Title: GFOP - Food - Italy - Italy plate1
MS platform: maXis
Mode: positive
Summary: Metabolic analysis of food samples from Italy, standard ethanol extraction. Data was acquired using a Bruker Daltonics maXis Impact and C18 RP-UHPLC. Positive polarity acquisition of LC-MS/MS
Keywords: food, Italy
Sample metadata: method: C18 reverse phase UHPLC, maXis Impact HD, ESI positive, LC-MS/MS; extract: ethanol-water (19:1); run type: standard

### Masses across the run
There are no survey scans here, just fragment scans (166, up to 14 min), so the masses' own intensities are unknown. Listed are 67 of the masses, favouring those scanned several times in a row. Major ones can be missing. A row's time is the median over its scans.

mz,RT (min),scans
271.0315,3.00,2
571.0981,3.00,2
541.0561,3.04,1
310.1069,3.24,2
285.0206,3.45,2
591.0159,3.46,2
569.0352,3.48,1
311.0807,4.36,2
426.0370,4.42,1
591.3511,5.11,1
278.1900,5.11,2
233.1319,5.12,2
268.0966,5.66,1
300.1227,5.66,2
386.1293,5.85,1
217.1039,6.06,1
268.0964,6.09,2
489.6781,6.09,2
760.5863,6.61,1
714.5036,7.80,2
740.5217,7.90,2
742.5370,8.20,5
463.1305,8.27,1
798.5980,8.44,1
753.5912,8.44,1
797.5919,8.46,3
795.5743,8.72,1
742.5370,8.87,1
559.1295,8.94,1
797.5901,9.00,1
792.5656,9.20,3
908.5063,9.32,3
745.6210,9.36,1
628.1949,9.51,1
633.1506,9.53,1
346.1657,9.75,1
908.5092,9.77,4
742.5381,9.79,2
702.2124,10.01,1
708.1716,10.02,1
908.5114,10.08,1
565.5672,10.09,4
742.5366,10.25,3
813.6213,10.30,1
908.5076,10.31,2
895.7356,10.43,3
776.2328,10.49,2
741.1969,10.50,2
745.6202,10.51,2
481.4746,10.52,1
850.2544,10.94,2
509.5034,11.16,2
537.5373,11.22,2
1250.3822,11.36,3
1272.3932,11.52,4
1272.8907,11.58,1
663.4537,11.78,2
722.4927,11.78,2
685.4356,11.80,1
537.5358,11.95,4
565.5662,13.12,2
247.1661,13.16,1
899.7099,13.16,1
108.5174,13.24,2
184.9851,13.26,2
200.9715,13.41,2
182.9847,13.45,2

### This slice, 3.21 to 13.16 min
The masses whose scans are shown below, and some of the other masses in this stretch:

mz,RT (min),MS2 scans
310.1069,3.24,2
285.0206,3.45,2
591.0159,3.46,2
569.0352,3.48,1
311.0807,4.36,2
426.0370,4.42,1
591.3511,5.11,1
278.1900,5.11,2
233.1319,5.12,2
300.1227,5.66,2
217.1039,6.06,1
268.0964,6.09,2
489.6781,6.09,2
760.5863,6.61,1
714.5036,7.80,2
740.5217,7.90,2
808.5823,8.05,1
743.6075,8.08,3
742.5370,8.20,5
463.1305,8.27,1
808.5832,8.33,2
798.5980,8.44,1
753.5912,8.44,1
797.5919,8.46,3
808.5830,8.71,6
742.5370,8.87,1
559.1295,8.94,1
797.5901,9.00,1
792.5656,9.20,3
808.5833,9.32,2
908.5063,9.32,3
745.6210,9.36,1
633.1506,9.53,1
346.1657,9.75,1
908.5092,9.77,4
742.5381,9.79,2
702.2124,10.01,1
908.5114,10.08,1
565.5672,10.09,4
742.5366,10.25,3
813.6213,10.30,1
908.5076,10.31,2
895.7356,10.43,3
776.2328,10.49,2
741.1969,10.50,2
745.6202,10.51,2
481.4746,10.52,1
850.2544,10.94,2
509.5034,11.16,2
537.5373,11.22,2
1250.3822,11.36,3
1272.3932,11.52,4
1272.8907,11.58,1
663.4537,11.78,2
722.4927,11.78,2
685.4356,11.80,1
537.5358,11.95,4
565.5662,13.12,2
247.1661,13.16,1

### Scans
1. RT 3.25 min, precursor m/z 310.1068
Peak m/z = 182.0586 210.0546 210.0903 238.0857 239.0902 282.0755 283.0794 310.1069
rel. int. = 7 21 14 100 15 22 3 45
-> Tentative composition C18H16NO4+.
Peak assignments:
310.1069 precursor
282.0755 C16H12NO4+
238.0857 C15H12NO2+
210.0903 C14H12NO+
210.0546 C13H8NO2+
182.0586 C12H8NO+

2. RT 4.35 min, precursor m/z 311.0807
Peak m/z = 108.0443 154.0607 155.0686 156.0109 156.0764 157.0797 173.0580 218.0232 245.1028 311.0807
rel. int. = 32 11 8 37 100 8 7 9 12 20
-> Likely Sulfadimethoxine, COc1cc(NS(=O)(=O)c2ccc(N)cc2)nc(OC)n1 (C12H14N4O4S, [M+H]+). Class: Benzene and substituted derivatives.
Structure candidates for C12H14N4O4S [M+H]+, most likely first:
Sulfadimethoxine, COc1cc(NS(=O)(=O)c2ccc(N)cc2)nc(OC)n1, p=0.79
sulphamoprine, COc1cc(OC)nc(NS(=O)(=O)c2ccc(N)cc2)n1, p=0.09
Sulfadoxine, COc1ncnc(NS(=O)(=O)c2ccc(N)cc2)c1OC, p=0.05
something else, p=0.07
Peak assignments:
311.0807 precursor
245.1028 C12H13N4O2+
218.0232 C6H8N3O4S+ (piece *S(=O)(=O)Nc1cc(OC)nc(OC)n1)
156.0764 C6H10N3O2+ (piece *Nc1cc(OC)nc(OC)n1)
156.0109 C6H6NO2S+ (piece *S(=O)(=O)c1ccc(N)cc1)
154.0607 C6H8N3O2+ (piece *Nc1cc(OC)nc(OC)n1)
108.0443 C6H6NO+

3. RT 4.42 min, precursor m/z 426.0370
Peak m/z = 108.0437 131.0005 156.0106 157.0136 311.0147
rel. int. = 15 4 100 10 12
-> C15H16N5O4S3+; most likely C15H15N5O4S3 as [M+H]+. No structure assigned.
Structure candidates for C15H15N5O4S3 [M+H]+, most likely first:
Cc1nnc(NS(=O)(=O)c2ccc(NS(=O)(=O)c3ccc(N)cc3)cc2)s1 (in silico), p=0.23
something else, p=0.77
Peak assignments:
311.0147 C12H11N2O4S2+
156.0106 C6H6NO2S+
108.0437 C6H6NO+

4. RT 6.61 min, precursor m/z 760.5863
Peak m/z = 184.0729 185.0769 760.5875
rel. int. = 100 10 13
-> C42H83NO8P+; most likely C42H82NO8P as [M+H]+. No structure assigned. Class: Glycerophospholipids.
Peak assignments:
760.5875 precursor
184.0729 C5H15NO4P+

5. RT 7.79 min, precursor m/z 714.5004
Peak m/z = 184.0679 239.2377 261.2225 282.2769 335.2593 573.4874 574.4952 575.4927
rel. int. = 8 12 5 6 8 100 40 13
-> The ion is C39H73NO8P+. Class: Glycerophospholipids.
Peak assignments:
574.4952 C33H69NO4P+
573.4874 C37H65O4+
282.2769 C18H36NO+
239.2377 C16H31O+

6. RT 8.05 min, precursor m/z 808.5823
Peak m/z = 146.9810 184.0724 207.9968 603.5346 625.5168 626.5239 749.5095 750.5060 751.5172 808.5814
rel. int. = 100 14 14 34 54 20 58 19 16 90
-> The ion is C44H84NNaO8P+. Class: Glycerophospholipids.
Peak assignments:
808.5814 precursor
751.5172 C41H77NaO8P+
750.5060 C40H74NNaO8P+
749.5095 C41H75NaO8P+
207.9968 C3H8NNaO6P+
146.9810 C2H5NaO4P+

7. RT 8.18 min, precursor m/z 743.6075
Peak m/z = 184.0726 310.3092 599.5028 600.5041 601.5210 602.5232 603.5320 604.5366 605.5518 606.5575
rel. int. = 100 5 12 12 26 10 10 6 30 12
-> Fragments are those of a sphingomyelin. Mass fits SM 37:2;O2, C42H83N2O6P, as [M+H]+. Sum composition; the individual chains are not resolved.
Peak assignments:
310.3092 C20H40NO+
184.0726 C5H15NO4P+

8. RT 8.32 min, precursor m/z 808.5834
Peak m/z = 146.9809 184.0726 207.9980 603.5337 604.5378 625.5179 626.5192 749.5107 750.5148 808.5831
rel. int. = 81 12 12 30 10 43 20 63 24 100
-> The ion is C44H84NNaO8P+. Class: Glycerophospholipids.
Peak assignments:
808.5831 precursor
749.5107 C41H75NaO8P+
207.9980 C3H8NNaO6P+
146.9809 C2H5NaO4P+

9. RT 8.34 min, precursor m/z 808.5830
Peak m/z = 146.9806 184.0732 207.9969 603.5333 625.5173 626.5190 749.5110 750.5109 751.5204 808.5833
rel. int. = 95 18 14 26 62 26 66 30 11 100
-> The ion is C44H84NNaO8P+. Class: Glycerophospholipids.
Peak assignments:
808.5833 precursor
751.5204 C41H77NaO8P+
750.5109 C41H76NaO8P+•
749.5110 C41H75NaO8P+
207.9969 C3H8NNaO6P+
146.9806 C2H5NaO4P+

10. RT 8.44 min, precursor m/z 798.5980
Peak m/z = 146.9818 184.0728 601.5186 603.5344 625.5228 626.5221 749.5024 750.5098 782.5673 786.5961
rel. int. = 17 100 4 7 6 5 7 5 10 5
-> C45H85NO8P+; most likely C45H84NO8P as [M+H]+. No structure assigned. Class: Glycerophospholipids.
Peak assignments:
782.5673 C44H81NO8P+
626.5221 C37H73NO4P+
603.5344 C39H71O4+
601.5186 C39H69O4+
184.0728 C5H15NO4P+

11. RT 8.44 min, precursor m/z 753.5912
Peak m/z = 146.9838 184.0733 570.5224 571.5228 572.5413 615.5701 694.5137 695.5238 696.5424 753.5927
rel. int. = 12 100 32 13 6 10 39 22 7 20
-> Tentative composition C41H83N2NaO6P+. Class: Sphingolipids.
Peak assignments:
753.5927 precursor
694.5137 C38H74NNaO6P+
572.5413 C38H70NO2+
146.9838 C4H4O4P+

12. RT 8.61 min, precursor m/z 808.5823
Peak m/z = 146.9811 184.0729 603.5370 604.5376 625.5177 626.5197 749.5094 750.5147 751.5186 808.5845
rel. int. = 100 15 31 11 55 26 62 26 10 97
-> The ion is C44H84NNaO8P+. Class: Glycerophospholipids.
Peak assignments:
749.5094 C41H75NaO8P+
146.9811 C2H5NaO4P+

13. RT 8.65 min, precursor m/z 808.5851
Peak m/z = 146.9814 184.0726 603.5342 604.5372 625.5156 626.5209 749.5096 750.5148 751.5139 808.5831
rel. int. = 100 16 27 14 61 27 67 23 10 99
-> The ion is C44H84NNaO8P+. Class: Glycerophospholipids.
Peak assignments:
808.5831 precursor
749.5096 C41H75NaO8P+
146.9814 C2H5NaO4P+

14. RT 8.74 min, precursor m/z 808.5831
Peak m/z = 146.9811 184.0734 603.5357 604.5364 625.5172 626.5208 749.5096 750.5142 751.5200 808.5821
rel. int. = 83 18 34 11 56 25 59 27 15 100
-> The ion is C44H84NNaO8P+. Class: Glycerophospholipids.
Peak assignments:
751.5200 C41H77NaO8P+
749.5096 C41H75NaO8P+
146.9811 C2H5NaO4P+

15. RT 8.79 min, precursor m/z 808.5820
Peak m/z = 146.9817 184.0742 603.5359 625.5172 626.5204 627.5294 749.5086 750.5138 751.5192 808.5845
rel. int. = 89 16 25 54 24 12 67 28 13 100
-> The ion is C44H84NNaO8P+. Class: Glycerophospholipids.
Peak assignments:
749.5086 C41H75NaO8P+
146.9817 C2H5NaO4P+

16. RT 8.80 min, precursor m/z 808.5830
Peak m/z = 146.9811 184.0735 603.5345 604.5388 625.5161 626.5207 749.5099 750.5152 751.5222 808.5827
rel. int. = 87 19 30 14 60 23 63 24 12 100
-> The ion is C44H84NNaO8P+. Class: Glycerophospholipids.
Peak assignments:
808.5827 precursor
751.5222 C41H77NaO8P+
749.5099 C41H75NaO8P+
146.9811 C2H5NaO4P+

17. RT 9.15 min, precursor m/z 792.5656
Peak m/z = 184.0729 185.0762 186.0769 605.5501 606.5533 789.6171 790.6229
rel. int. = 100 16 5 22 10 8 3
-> Tentative composition C44H82NNaO7P+. What was isolated is the M+2 isotope of that ion.

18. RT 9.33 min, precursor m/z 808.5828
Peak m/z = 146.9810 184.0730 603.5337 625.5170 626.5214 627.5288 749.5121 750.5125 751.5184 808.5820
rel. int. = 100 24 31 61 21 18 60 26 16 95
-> The ion is C44H84NNaO8P+. Class: Glycerophospholipids.
Peak assignments:
808.5820 precursor
749.5121 C41H75NaO8P+
146.9810 C2H5NaO4P+

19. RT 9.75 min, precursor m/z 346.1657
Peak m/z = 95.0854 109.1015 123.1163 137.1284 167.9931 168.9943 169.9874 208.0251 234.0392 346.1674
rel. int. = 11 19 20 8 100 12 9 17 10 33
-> Tentative composition C19H24NO5+. The call may need more than this one scan.
Peak assignments:
346.1674 precursor
234.0392 C11H8NO5+
123.1163 C9H15+
109.1015 C8H13+
95.0854 C7H11+

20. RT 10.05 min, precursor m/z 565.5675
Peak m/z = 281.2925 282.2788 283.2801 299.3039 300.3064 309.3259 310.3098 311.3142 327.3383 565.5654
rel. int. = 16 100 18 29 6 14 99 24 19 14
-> Tentatively N-[2-(hexadecanoylamino)ethyl]octadecanamide, CCCCCCCCCCCCCCCCCC(=O)NCCNC(=O)CCCCCCCCCCCCCCC or a related isomer (C36H72N2O2, [M+H]+). Class: Fatty Acyls.
Structure candidates for C36H72N2O2 [M+H]+, most likely first:
N-[2-(hexadecanoylamino)ethyl]octadecanamide, CCCCCCCCCCCCCCCCCC(=O)NCCNC(=O)CCCCCCCCCCCCCCC, p=0.43
something else, p=0.57
Peak assignments:
565.5654 precursor
327.3383 C20H43N2O+
310.3098 C20H40NO+
309.3259 C20H41N2+
299.3039 C18H39N2O+
282.2788 C18H36NO+
281.2925 C18H37N2+

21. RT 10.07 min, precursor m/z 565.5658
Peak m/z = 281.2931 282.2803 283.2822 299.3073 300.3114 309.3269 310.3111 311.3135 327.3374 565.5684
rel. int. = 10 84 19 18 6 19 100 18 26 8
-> Tentatively N-[2-(hexadecanoylamino)ethyl]octadecanamide, CCCCCCCCCCCCCCCCCC(=O)NCCNC(=O)CCCCCCCCCCCCCCC or a related isomer (C36H72N2O2, [M+H]+). Class: Fatty Acyls.
Structure candidates for C36H72N2O2 [M+H]+, most likely first:
N-[2-(hexadecanoylamino)ethyl]octadecanamide, CCCCCCCCCCCCCCCCCC(=O)NCCNC(=O)CCCCCCCCCCCCCCC, p=0.43
something else, p=0.57
Peak assignments:
565.5684 precursor
327.3374 C20H43N2O+
310.3111 C20H40NO+
309.3269 C20H41N2+
282.2803 C18H36NO+
281.2931 C18H37N2+

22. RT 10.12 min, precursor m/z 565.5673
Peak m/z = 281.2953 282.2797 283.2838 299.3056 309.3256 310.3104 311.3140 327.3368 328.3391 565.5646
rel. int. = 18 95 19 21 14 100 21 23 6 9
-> Tentatively N-[2-(hexadecanoylamino)ethyl]octadecanamide, CCCCCCCCCCCCCCCCCC(=O)NCCNC(=O)CCCCCCCCCCCCCCC or a related isomer (C36H72N2O2, [M+H]+). Class: Fatty Acyls.
Structure candidates for C36H72N2O2 [M+H]+, most likely first:
N-[2-(hexadecanoylamino)ethyl]octadecanamide, CCCCCCCCCCCCCCCCCC(=O)NCCNC(=O)CCCCCCCCCCCCCCC, p=0.43
something else, p=0.57
Peak assignments:
565.5646 precursor
327.3368 C20H43N2O+
310.3104 C20H40NO+
309.3256 C20H41N2+
299.3056 C18H39N2O+
282.2797 C18H36NO+
281.2953 C18H37N2+

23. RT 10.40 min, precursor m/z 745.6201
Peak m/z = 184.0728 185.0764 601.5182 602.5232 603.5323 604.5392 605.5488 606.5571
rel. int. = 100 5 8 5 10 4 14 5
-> Fragments are those of a sphingomyelin. Mass fits SM 37:1;O2, C42H85N2O6P, as [M+H]+. Only the total of carbons and double bonds is known.
Peak assignments:
606.5571 C35H77NO4P+
604.5392 C35H75NO4P+
602.5232 C35H73NO4P+
184.0728 C5H15NO4P+

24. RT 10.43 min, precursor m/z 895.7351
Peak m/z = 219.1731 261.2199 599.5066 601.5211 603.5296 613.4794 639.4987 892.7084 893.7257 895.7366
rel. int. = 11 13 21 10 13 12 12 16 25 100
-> Unknown.

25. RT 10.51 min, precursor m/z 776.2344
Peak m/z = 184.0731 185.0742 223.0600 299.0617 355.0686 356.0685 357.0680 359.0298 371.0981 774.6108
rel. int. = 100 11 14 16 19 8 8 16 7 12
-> Reads as siloxane background ion. This scan alone may not settle the call.

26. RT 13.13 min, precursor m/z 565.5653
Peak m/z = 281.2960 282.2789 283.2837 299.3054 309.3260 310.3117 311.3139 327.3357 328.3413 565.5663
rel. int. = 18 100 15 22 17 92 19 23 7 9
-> Tentatively N-[2-(hexadecanoylamino)ethyl]octadecanamide, CCCCCCCCCCCCCCCCCC(=O)NCCNC(=O)CCCCCCCCCCCCCCC or a related isomer (C36H72N2O2, [M+H]+). Class: Fatty Acyls.
Structure candidates for C36H72N2O2 [M+H]+, most likely first:
N-[2-(hexadecanoylamino)ethyl]octadecanamide, CCCCCCCCCCCCCCCCCC(=O)NCCNC(=O)CCCCCCCCCCCCCCC, p=0.43
something else, p=0.57
Peak assignments:
565.5663 precursor
327.3357 C20H43N2O+
310.3117 C20H40NO+
309.3260 C20H41N2+
299.3054 C18H39N2O+
282.2789 C18H36NO+
281.2960 C18H37N2+

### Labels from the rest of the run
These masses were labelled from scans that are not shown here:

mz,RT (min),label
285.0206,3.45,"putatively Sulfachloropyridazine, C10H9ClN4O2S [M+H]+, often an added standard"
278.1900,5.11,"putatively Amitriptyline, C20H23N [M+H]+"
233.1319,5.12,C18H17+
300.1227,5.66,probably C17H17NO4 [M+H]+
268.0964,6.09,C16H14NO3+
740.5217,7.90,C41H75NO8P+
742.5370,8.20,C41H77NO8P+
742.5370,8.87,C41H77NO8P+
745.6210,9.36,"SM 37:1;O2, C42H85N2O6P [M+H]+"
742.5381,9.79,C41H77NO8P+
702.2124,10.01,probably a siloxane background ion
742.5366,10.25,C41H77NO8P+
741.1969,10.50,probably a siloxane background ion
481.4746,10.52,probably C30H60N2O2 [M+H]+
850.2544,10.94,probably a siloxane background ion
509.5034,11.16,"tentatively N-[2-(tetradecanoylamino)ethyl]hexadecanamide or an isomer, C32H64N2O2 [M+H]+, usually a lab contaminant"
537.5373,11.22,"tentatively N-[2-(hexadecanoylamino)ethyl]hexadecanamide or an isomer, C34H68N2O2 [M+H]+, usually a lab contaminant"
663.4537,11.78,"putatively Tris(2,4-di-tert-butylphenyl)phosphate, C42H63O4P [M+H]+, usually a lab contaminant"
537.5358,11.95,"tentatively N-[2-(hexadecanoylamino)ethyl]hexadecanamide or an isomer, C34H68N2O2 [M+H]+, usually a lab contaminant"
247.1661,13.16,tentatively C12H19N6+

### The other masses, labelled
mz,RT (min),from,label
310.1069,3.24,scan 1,tentatively C18H16NO4+
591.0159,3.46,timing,"probably [2M+Na]+ of the molecule that gives 285.0206 (putatively Sulfachloropyridazine), often an added standard"
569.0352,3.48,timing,"probably [2M+H]+ of the molecule that gives 285.0206 (putatively Sulfachloropyridazine), often an added standard"
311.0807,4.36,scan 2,"likely Sulfadimethoxine, C12H14N4O4S [M+H]+, often an added standard"
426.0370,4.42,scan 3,probably C15H15N5O4S3 [M+H]+
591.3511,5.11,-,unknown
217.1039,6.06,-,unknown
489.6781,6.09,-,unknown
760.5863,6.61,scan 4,probably C42H82NO8P [M+H]+
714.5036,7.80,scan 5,C39H73NO8P+
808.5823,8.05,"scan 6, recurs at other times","C44H84NNaO8P+ (perhaps background, or a peak's tail)"
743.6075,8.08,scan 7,"SM 37:2;O2, C42H83N2O6P [M+H]+"
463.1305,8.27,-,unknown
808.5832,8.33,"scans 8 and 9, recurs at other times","C44H84NNaO8P+ (perhaps background, or a peak's tail)"
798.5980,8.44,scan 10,probably C45H84NO8P [M+H]+
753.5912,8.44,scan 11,tentatively C41H83N2NaO6P+
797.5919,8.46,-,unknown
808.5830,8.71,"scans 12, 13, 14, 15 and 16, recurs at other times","C44H84NNaO8P+ (perhaps background, or a peak's tail)"
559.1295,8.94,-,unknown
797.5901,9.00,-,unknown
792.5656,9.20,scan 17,perhaps an isotope peak of C44H82NNaO7P+
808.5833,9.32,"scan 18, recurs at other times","C44H84NNaO8P+ (perhaps background, or a peak's tail)"
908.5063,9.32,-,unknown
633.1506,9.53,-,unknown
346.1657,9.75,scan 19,tentatively C19H24NO5+
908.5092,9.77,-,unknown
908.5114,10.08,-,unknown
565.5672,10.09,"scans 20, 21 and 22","tentatively N-[2-(hexadecanoylamino)ethyl]octadecanamide or an isomer, C36H72N2O2 [M+H]+, usually a lab contaminant"
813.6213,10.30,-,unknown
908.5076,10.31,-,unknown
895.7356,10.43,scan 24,unknown
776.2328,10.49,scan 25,probably a siloxane background ion
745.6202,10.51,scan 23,"SM 37:1;O2, C42H85N2O6P [M+H]+"
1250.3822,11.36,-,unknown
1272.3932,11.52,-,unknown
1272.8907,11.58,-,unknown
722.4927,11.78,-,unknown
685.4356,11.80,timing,"probably [M+Na]+ of the molecule that gives 663.4537 (putatively Tris(2,4-di-tert-butylphenyl)phosphate), usually a lab contaminant"
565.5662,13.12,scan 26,"tentatively N-[2-(hexadecanoylamino)ethyl]octadecanamide or an isomer, C36H72N2O2 [M+H]+, usually a lab contaminant"

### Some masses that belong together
- At 3.45 min, 3 masses probably come from one molecule, putatively Sulfachloropyridazine (C10H9ClN4O2S), often an added standard: 285.0206 [M+H]+, 569.0352 [2M+H]+ and 591.0159 [2M+Na]+.
- At 11.78 min, 2 masses probably come from one molecule, putatively Tris(2,4-di-tert-butylphenyl)phosphate (C42H63O4P), usually a lab contaminant: 663.4537 [M+H]+ and 685.4356 [M+Na]+.